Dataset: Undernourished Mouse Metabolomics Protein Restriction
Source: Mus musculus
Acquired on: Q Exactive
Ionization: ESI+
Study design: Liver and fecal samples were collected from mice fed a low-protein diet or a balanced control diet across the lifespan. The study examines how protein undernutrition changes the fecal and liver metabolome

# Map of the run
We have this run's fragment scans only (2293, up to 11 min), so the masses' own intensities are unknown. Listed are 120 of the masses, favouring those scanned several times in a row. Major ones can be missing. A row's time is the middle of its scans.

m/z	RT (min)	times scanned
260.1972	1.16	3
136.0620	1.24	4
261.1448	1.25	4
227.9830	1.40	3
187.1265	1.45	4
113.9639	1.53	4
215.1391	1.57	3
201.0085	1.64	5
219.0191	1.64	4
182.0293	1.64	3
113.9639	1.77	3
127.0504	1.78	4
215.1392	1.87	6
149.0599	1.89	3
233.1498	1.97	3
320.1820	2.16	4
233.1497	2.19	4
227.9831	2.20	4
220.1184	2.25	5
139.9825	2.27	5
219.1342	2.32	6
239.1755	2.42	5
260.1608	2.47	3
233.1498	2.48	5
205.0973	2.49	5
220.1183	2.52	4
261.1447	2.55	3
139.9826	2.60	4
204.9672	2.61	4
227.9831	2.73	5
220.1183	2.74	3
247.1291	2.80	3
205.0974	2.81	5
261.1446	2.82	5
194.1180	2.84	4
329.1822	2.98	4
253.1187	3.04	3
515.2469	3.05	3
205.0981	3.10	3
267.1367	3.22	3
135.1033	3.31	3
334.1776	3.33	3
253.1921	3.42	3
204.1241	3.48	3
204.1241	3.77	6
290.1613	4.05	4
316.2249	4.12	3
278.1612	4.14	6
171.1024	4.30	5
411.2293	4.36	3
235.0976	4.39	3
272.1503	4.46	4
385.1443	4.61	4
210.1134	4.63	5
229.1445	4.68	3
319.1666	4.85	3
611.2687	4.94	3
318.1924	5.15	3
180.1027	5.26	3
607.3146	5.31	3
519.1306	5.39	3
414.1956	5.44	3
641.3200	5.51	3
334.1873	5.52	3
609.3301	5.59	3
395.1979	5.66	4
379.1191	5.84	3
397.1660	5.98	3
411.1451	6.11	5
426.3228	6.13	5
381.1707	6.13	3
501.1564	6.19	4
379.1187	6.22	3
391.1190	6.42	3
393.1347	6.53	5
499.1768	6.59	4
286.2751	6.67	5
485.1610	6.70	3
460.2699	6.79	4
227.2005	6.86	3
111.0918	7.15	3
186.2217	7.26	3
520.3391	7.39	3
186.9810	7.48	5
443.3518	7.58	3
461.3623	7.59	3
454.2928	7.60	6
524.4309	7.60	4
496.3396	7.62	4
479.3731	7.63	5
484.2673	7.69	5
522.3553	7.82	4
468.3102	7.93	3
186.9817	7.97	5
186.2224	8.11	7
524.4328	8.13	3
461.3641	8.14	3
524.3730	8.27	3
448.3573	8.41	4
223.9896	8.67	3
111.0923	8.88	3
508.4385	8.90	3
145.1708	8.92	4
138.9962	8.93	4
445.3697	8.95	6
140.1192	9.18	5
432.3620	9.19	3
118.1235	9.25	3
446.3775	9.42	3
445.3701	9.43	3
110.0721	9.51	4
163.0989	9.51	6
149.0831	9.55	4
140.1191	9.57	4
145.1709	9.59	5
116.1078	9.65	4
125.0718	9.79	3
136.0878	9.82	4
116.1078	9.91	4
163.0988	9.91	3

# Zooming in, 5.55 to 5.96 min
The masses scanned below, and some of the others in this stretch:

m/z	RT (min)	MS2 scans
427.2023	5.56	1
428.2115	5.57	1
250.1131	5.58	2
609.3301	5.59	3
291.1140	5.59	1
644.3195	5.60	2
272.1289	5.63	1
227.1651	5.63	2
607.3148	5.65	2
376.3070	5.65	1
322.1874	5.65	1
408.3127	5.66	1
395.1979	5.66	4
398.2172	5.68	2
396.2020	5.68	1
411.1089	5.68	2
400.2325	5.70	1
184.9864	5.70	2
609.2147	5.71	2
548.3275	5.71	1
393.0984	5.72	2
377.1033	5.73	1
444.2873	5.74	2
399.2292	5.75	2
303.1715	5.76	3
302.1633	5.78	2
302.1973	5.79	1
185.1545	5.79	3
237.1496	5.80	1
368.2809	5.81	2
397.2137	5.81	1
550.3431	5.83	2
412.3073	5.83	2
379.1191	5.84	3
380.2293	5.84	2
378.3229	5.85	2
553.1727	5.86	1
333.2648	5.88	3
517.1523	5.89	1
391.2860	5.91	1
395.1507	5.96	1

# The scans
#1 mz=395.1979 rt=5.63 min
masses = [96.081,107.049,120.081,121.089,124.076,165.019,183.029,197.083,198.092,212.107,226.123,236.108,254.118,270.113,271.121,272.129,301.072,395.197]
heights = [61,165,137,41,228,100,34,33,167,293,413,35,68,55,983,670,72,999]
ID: Ion formula probably C23H27N2O4+. A better scan would help confirm this.
Fragment ions: 96.081 C6H10N+; 107.049 C7H7O+; 120.081 C8H10N+; 124.076 C7H10NO+; 165.019 C8H5O4+; 198.092 C13H12NO+; 212.107 C14H14NO+; 226.123 C15H16NO+; 254.118 C16H16NO2+; 270.113 C16H16NO3+; 272.129 C16H18NO3+; 395.197 C23H27N2O4+ (precursor)

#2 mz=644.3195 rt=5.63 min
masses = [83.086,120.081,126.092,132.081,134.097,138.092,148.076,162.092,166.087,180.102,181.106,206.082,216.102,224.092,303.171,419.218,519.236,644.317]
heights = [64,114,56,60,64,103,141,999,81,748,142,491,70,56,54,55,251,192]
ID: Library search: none. Formula: undetermined. Fragments with one fitting formula: 134.097 C9H12N+, 132.081 C9H10N+, 120.081 C8H10N+, 83.086 C6H11+.

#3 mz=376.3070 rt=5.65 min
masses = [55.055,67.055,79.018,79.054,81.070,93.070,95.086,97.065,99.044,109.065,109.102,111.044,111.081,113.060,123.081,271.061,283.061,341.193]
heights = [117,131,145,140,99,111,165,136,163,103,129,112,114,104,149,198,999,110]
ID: Ion formula probably C20H42NO5+. The call may need more than this one scan.
Fragment ions: 55.055 C4H7+; 67.055 C5H7+; 79.018 C5H3O+; 79.054 C6H7+; 81.070 C6H9+; 93.070 C7H9+; 95.086 C7H11+; 97.065 C6H9O+; 99.044 C5H7O2+; 109.065 C7H9O+; 109.102 C8H13+; 111.044 C6H7O2+; 111.081 C7H11O+; 113.060 C6H9O2+; 123.081 C8H11O+

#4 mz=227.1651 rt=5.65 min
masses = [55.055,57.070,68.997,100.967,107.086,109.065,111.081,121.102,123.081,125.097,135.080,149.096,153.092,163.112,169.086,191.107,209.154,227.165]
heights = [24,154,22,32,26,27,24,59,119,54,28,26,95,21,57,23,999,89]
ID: The ion is C13H23O3+. A better scan would help confirm this.
Fragment ions: 57.070 C4H9+; 121.102 C9H13+; 123.081 C8H11O+; 125.097 C8H13O+; 153.092 C9H13O2+ (C4H10O lost); 169.086 C9H13O3+ (C4H10 lost); 209.154 C13H21O2+ (H2O lost); 227.165 C13H23O3+ (precursor)

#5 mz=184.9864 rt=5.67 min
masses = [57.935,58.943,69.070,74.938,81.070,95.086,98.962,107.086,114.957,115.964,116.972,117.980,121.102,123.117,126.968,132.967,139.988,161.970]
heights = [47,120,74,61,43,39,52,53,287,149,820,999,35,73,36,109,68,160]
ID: Likely inorganic or metal-containing ion.

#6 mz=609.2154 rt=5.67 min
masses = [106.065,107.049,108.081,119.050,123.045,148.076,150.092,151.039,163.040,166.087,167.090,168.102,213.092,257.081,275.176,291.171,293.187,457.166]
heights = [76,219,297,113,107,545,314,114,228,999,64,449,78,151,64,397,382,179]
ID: Ion formula probably C36H33O9+. A better scan would help confirm this. Much of the strong signal is not assigned to this ion.

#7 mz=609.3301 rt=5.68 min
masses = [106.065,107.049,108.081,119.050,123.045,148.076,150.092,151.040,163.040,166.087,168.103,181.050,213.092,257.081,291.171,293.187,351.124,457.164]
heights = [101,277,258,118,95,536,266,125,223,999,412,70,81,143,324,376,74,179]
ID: Likely formula C33H44N4O7 ([M+H]+, ion C33H45N4O7+).
Fragment ions: 106.065 C7H8N+; 107.049 C7H7O+; 108.081 C7H10N+; 119.050 C8H7O+; 123.045 C7H7O2+; 148.076 C9H10NO+; 150.092 C9H12NO+; 151.040 C8H7O3+; 163.040 C9H7O3+; 166.087 C9H12NO2+; 168.103 C9H14NO2+; 213.092 C14H13O2+; 291.171 C16H23N2O3+; 293.187 C16H25N2O3+; 351.124 C21H19O5+
Candidates for C33H44N4O7 [M+H]+, with the chance of each: CCC1=C(C)C(Cc2[nH]c(Cc3[nH]c(CC4NC(=O)C(C)=C4CCO)c(C)c3CCC(=O)O)c(CCC(=O)O)c2C)NC1=O, p=0.10; other, p=0.90

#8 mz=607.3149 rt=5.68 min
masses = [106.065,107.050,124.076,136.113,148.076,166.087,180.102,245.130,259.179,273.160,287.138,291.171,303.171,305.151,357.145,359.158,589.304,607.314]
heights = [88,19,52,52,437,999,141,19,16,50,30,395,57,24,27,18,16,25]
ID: Ion formula probably C33H43N4O7+. Class: Tetrapyrroles and derivatives. A better scan would help confirm this.
Fragment ions: 106.065 C7H8N+; 124.076 C7H10NO+; 136.113 C9H14N+; 148.076 C9H10NO+; 166.087 C9H12NO2+; 180.102 C10H14NO2+; 273.160 C16H21N2O2+; 291.171 C16H23N2O3+; 303.171 C17H23N2O3+; 607.314 C33H43N4O7+ (precursor)

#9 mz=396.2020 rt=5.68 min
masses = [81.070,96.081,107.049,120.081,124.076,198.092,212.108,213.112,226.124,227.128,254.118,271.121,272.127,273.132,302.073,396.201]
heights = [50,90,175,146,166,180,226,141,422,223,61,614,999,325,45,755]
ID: Ion formula probably C23H27N2O4+. What was isolated is the M+1 isotope of that ion.

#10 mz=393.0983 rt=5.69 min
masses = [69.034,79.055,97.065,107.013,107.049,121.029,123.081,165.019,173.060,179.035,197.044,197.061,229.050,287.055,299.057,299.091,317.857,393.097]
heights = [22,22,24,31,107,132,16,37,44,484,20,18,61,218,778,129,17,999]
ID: Likely formula C22H16O7 ([M+H]+, ion C22H17O7+).
Fragment ions: 107.049 C7H7O+; 121.029 C7H5O2+; 165.019 C8H5O4+; 173.060 C11H9O2+; 179.035 C9H7O4+; 229.050 C13H9O4+; 287.055 C15H11O6+; 299.057 C16H11O6+ (C6H6O lost); 393.097 C22H17O7+ (precursor)

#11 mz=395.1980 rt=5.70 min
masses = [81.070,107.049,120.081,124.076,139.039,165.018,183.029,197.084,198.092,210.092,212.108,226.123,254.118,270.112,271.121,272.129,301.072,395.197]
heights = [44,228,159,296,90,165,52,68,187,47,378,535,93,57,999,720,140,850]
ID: Ion formula probably C23H27N2O4+. A better scan would help confirm this.
Fragment ions: 81.070 C6H9+; 107.049 C7H7O+; 120.081 C8H10N+; 124.076 C7H10NO+; 139.039 C7H7O3+; 165.018 C8H5O4+; 198.092 C13H12NO+; 210.092 C14H12NO+; 212.108 C14H14NO+; 226.123 C15H16NO+; 254.118 C16H16NO2+; 270.112 C16H16NO3+; 272.129 C16H18NO3+; 395.197 C23H27N2O4+ (precursor)

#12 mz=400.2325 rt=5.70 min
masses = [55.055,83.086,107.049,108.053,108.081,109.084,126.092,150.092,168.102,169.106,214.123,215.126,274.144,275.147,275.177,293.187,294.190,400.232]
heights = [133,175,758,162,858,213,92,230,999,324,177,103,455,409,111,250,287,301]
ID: Likely formula C23H30N2O4 ([M+H]+, ion C23H31N2O4+). What was isolated is the M+1 isotope of that ion.

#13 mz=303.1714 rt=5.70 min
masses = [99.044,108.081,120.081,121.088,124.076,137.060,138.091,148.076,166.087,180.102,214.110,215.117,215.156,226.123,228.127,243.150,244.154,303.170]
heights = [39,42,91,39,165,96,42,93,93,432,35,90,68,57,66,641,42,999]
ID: Tentatively CCC1=C(C)C(=O)NC1=Cc1[nH]c(C)c(CCC(=O)O)c1C or a related isomer (C17H22N2O3, [M+H]+).
Fragment ions: 99.044 C5H7O2+; 108.081 C7H10N+; 120.081 C8H10N+; 124.076 C7H10NO+; 137.060 C8H9O2+; 138.091 C8H12NO+; 148.076 C9H10NO+; 166.087 C9H12NO2+; 180.102 C10H14NO2+; 215.117 C13H15N2O+ (C4H8O2 lost); 215.156 C14H19N2+ (C3H4O3 lost); 226.123 C15H16NO+ (C2H7NO2 lost); 243.150 C15H19N2O+ (C2H4O2 lost); 303.170 C17H23N2O3+ (precursor)
Candidates for C17H22N2O3 [M+H]+, with the chance of each: CCC1=C(C)C(=O)NC1=Cc1[nH]c(C)c(CCC(=O)O)c1C, p=0.36; CCC1=C(CC)C(=Cc2[nH]cc(CCC(=O)O)c2C)NC1=O, p=0.03; other, p=0.61

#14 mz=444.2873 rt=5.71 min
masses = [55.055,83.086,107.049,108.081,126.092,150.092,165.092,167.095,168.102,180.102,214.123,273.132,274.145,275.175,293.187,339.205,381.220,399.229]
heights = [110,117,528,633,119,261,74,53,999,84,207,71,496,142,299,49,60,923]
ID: Ion formula probably C25H38N3O4+.
Fragment ions: 55.055 C4H7+; 83.086 C6H11+; 107.049 C7H7O+; 108.081 C7H10N+; 126.092 C7H12NO+; 150.092 C9H12NO+; 165.092 C10H13O2+; 168.102 C9H14NO2+; 180.102 C10H14NO2+; 214.123 C14H16NO+; 274.145 C16H20NO3+; 275.175 C16H23N2O2+; 293.187 C16H25N2O3+; 339.205 C21H27N2O2+; 381.220 C23H29N2O3+; 399.229 C23H31N2O4+ (C2H7N lost)

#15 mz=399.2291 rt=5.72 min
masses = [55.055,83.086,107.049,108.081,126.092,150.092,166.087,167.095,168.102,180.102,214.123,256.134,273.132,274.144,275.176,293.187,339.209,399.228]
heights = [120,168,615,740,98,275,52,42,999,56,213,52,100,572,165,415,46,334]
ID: Likely formula C23H30N2O4 ([M+H]+, ion C23H31N2O4+).
Fragment ions: 55.055 C4H7+; 83.086 C6H11+; 107.049 C7H7O+; 108.081 C7H10N+; 126.092 C7H12NO+; 150.092 C9H12NO+; 166.087 C9H12NO2+; 168.102 C9H14NO2+; 180.102 C10H14NO2+; 214.123 C14H16NO+; 256.134 C16H18NO2+; 274.144 C16H20NO3+; 275.176 C16H23N2O2+; 293.187 C16H25N2O3+; 339.209 C21H27N2O2+ (C2H4O2 lost); 399.228 C23H31N2O4+ (precursor)

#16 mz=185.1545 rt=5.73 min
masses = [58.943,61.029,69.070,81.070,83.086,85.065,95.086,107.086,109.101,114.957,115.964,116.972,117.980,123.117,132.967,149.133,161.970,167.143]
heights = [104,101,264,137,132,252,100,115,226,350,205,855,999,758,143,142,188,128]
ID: Likely formula C11H20O2 ([M+H]+, ion C11H21O2+). Much of the strong signal is not assigned to this ion.

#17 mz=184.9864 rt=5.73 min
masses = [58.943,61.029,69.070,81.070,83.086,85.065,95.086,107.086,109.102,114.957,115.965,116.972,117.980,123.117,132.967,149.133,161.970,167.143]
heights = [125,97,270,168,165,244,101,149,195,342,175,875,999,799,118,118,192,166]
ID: Likely inorganic or metal-containing ion. A better scan would help confirm this.

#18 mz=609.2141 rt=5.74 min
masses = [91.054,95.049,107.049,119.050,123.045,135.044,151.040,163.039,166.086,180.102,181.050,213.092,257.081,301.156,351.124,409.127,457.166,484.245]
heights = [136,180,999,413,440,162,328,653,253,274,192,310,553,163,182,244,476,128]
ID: Likely formula C36H32O9 ([M+H]+, ion C36H33O9+). A better scan would help confirm this.
Fragment ions: 91.054 C7H7+; 95.049 C6H7O+; 107.049 C7H7O+; 119.050 C8H7O+; 123.045 C7H7O2+; 135.044 C8H7O2+; 151.040 C8H7O3+; 163.039 C9H7O3+; 181.050 C9H9O4+; 213.092 C14H13O2+; 257.081 C15H13O4+; 351.124 C21H19O5+; 409.127 C23H21O7+; 457.166 C28H25O6+

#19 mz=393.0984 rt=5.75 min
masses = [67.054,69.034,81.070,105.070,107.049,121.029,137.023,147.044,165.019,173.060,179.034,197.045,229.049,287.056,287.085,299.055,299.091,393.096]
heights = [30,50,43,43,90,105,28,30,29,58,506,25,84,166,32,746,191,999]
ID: Likely formula C22H16O7 ([M+H]+, ion C22H17O7+).
Fragment ions: 67.054 C5H7+; 69.034 C4H5O+; 81.070 C6H9+; 105.070 C8H9+; 107.049 C7H7O+; 121.029 C7H5O2+; 173.060 C11H9O2+; 179.034 C9H7O4+; 229.049 C13H9O4+; 287.056 C15H11O6+; 299.055 C16H11O6+ (C6H6O lost); 393.096 C22H17O7+ (precursor)

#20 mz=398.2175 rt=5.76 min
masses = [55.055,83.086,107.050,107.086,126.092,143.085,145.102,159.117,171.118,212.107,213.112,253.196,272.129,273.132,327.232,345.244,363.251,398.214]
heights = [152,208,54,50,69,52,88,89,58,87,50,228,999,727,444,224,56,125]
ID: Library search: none. Formula: undetermined. Fragments with one fitting formula: 171.118 C13H15+, 159.117 C12H15+, 145.102 C11H13+, 107.086 C8H11+, 83.086 C6H11+, 55.055 C4H7+.

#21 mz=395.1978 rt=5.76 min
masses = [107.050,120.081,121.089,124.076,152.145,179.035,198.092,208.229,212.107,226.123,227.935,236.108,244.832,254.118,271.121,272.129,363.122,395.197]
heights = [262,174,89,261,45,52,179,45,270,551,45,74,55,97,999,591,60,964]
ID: Likely formula C23H26N2O4 ([M+H]+, ion C23H27N2O4+). A better scan would help confirm this.
Fragment ions: 107.050 C7H7O+; 120.081 C8H10N+; 124.076 C7H10NO+; 179.035 C9H7O4+; 198.092 C13H12NO+; 212.107 C14H14NO+; 226.123 C15H16NO+; 236.108 C16H14NO+; 254.118 C16H16NO2+; 272.129 C16H18NO3+; 395.197 C23H27N2O4+ (precursor)

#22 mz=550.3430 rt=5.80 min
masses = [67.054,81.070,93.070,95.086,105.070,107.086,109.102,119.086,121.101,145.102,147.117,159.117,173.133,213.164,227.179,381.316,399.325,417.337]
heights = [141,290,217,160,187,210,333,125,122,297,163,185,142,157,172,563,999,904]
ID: Likely formula C27H48O8S ([M+NH4]+, ion C27H52NO8S+). Class: Steroids and steroid derivatives.
Fragment ions: 67.054 C5H7+; 81.070 C6H9+; 93.070 C7H9+; 95.086 C7H11+; 105.070 C8H9+; 107.086 C8H11+; 109.102 C8H13+; 119.086 C9H11+; 121.101 C9H13+; 145.102 C11H13+; 147.117 C11H15+; 159.117 C12H15+; 173.133 C13H17+; 213.164 C16H21+; 227.179 C17H23+; 381.316 C24H45OS+; 417.337 C24H49O3S+
Candidates for C27H48O8S [M+NH4]+, with the chance of each: CC(CCCC(C)(O)COS(=O)(=O)O)C1CCC2C3C(O)CC4CC(O)CCC4(C)C3CC(O)C12C, p=0.14; 5b-Cyprinol sulfate, CC(CCCC(CO)COS(=O)(=O)O)C1CCC2C3C(O)CC4CC(O)CCC4(C)C3CC(O)C12C, p=0.06; CC(CO)C(CCC(C)C1CCC2C3C(O)CC4CC(O)CCC4(C)C3CC(O)C12C)OS(=O)(=O)O (in silico), p=0.03; other, p=0.77

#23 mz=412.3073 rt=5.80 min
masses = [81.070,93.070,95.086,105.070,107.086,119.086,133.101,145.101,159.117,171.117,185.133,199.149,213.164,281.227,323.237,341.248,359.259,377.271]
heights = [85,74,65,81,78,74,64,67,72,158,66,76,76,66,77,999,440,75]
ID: Likely Norcholic acid, CC(CC(=O)O)C1CCC2C3C(O)CC4CC(O)CCC4(C)C3CC(O)C12C or a close isomer (C23H38O5, [M+NH4]+). Class: Steroids and steroid derivatives. A better scan would help confirm this.
Fragment ions: 81.070 C6H9+; 93.070 C7H9+; 95.086 C7H11+; 105.070 C8H9+; 107.086 C8H11+; 119.086 C9H11+; 133.101 C10H13+; 145.101 C11H13+; 159.117 C12H15+; 171.117 C13H15+; 185.133 C14H17+; 199.149 C15H19+; 213.164 C16H21+; 281.227 C21H29+; 323.237 C23H31O+; 341.248 C23H33O2+; 359.259 C23H35O3+ (2 H2O + NH3 lost); 377.271 C23H37O4+ (H2O + NH3 lost)
Candidates for C23H38O5 [M+NH4]+, with the chance of each: Norcholic acid, CC(CC(=O)O)C1CCC2C3C(O)CC4CC(O)CCC4(C)C3CC(O)C12C, p=0.11; CC(CCC(=O)O)C1CCC2C1C(O)CC1C2C(O)CC2CC(O)CCC21C, p=0.05; Noravicholic acid, CC(CC(=O)O)C1C(O)CC2C3C(O)CC4CC(O)CCC4(C)C3CCC21C, p=0.03; CC(CCC(=O)O)C1CCC2C3C(O)CC4CC(O)CCC4C3CC(O)C12C, p=0.03; CC12CCC(O)CC1CC(O)C1C2CC(O)C2(C)C(CCCC(=O)O)CCC12, p=0.03; other, p=0.75

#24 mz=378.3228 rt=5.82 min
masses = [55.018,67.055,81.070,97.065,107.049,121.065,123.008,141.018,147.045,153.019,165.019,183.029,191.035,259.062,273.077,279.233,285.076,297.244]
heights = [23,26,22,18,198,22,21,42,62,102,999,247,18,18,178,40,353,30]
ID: Ion formula probably C20H44NO5+. A better scan would help confirm this.

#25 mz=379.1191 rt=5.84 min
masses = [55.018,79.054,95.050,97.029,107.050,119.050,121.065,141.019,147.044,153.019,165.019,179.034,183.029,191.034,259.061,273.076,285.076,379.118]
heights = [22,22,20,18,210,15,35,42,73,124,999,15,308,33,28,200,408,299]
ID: Likely formula C22H18O6 ([M+H]+, ion C22H19O6+). A better scan would help confirm this.
Fragment ions: 107.050 C7H7O+; 141.019 C6H5O4+; 147.044 C9H7O2+; 153.019 C7H5O4+; 165.019 C8H5O4+; 183.029 C8H7O5+; 273.076 C15H13O5+; 285.076 C16H13O5+ (C6H6O lost); 379.118 C22H19O6+ (precursor)
Candidates for C22H18O6 [M+H]+, with the chance of each: Phelligrin A, O=C1CC(c2ccc(O)cc2)Oc2cc(O)c(Cc3ccccc3O)c(O)c21, p=0.14; O=C1CC(c2ccc(O)cc2)Oc2c(Cc3ccc(O)cc3)c(O)cc(O)c21, p=0.04; O=C1CC(c2ccc(O)cc2)Oc2c(Cc3ccccc3O)c(O)cc(O)c21 (in silico), p=0.04; other, p=0.78

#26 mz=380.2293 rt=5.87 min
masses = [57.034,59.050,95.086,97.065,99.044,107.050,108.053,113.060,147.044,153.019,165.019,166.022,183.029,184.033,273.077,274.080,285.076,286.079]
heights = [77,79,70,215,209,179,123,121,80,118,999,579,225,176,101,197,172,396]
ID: Ion formula probably C17H34NO8+.
Fragment ions: 57.034 C3H5O+; 59.050 C3H7O+; 95.086 C7H11+; 97.065 C6H9O+; 99.044 C5H7O2+; 107.050 C7H7O+; 113.060 C6H9O2+; 147.044 C9H7O2+; 153.019 C7H5O4+; 165.019 C8H5O4+; 183.029 C8H7O5+

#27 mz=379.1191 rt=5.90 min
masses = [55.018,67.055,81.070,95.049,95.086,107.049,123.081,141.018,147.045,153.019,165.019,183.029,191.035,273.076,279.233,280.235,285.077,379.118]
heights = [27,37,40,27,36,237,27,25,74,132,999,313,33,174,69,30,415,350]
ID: Likely formula C22H18O6 ([M+H]+, ion C22H19O6+). A better scan would help confirm this.
Fragment ions: 81.070 C6H9+; 107.049 C7H7O+; 147.045 C9H7O2+; 153.019 C7H5O4+; 165.019 C8H5O4+; 183.029 C8H7O5+; 273.076 C15H13O5+; 285.077 C16H13O5+ (C6H6O lost); 379.118 C22H19O6+ (precursor)
Candidates for C22H18O6 [M+H]+, with the chance of each: Phelligrin A, O=C1CC(c2ccc(O)cc2)Oc2cc(O)c(Cc3ccccc3O)c(O)c21, p=0.14; O=C1CC(c2ccc(O)cc2)Oc2c(Cc3ccc(O)cc3)c(O)cc(O)c21, p=0.04; O=C1CC(c2ccc(O)cc2)Oc2c(Cc3ccccc3O)c(O)cc(O)c21 (in silico), p=0.04; other, p=0.78

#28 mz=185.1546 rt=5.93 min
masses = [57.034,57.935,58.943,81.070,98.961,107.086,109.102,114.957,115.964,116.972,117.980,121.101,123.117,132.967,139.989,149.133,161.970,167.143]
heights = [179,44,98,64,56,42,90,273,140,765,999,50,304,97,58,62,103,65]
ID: Likely formula C11H20O2 ([M+H]+, ion C11H21O2+). Much of the strong signal is not assigned to this ion.

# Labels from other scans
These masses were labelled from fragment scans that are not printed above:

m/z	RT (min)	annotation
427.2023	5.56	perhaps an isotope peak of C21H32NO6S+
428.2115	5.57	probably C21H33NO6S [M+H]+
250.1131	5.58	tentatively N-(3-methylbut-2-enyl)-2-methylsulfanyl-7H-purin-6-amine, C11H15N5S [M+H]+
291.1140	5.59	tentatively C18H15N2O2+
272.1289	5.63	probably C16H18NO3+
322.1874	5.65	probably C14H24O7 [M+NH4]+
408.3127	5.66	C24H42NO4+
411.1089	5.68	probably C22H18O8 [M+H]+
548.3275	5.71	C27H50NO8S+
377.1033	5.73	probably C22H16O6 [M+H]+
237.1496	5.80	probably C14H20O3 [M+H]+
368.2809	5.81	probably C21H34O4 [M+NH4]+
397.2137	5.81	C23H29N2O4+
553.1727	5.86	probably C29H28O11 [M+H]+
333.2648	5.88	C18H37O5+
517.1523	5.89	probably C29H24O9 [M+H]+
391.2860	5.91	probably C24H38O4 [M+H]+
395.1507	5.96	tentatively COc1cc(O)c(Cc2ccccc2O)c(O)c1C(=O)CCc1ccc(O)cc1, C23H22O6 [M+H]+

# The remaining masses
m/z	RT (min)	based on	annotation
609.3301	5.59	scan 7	probably C33H44N4O7 [M+H]+
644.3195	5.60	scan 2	unknown
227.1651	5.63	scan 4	probably C13H23O3+
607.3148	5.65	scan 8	tentatively C33H43N4O7+
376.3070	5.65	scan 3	tentatively C20H42NO5+
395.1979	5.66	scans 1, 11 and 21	probably C23H26N2O4 [M+H]+
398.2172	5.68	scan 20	unknown
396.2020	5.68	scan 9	perhaps an isotope peak of C23H27N2O4+
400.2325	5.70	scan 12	perhaps an isotope peak of C23H31N2O4+
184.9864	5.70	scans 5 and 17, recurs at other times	probably an inorganic or metal-containing ion (perhaps background, or a peak's tail)
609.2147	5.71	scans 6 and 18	probably C36H32O9 [M+H]+
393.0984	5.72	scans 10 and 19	probably C22H16O7 [M+H]+
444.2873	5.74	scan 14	tentatively C25H38N3O4+
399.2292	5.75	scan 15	probably C23H30N2O4 [M+H]+
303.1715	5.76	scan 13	tentatively CCC1=C(C)C(=O)NC1=Cc1[nH]c(C)c(CCC(=O)O)c1C or an isomer, C17H22N2O3 [M+H]+
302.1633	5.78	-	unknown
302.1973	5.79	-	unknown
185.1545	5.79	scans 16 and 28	probably C11H20O2 [M+H]+ (the spectrum may be mixed)
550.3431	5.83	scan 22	probably C27H48O8S [M+NH4]+
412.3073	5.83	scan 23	likely Norcholic acid or an isomer, C23H38O5 [M+NH4]+
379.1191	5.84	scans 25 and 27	probably C22H18O6 [M+H]+
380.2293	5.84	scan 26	tentatively C17H34NO8+
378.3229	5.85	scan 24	tentatively C20H44NO5+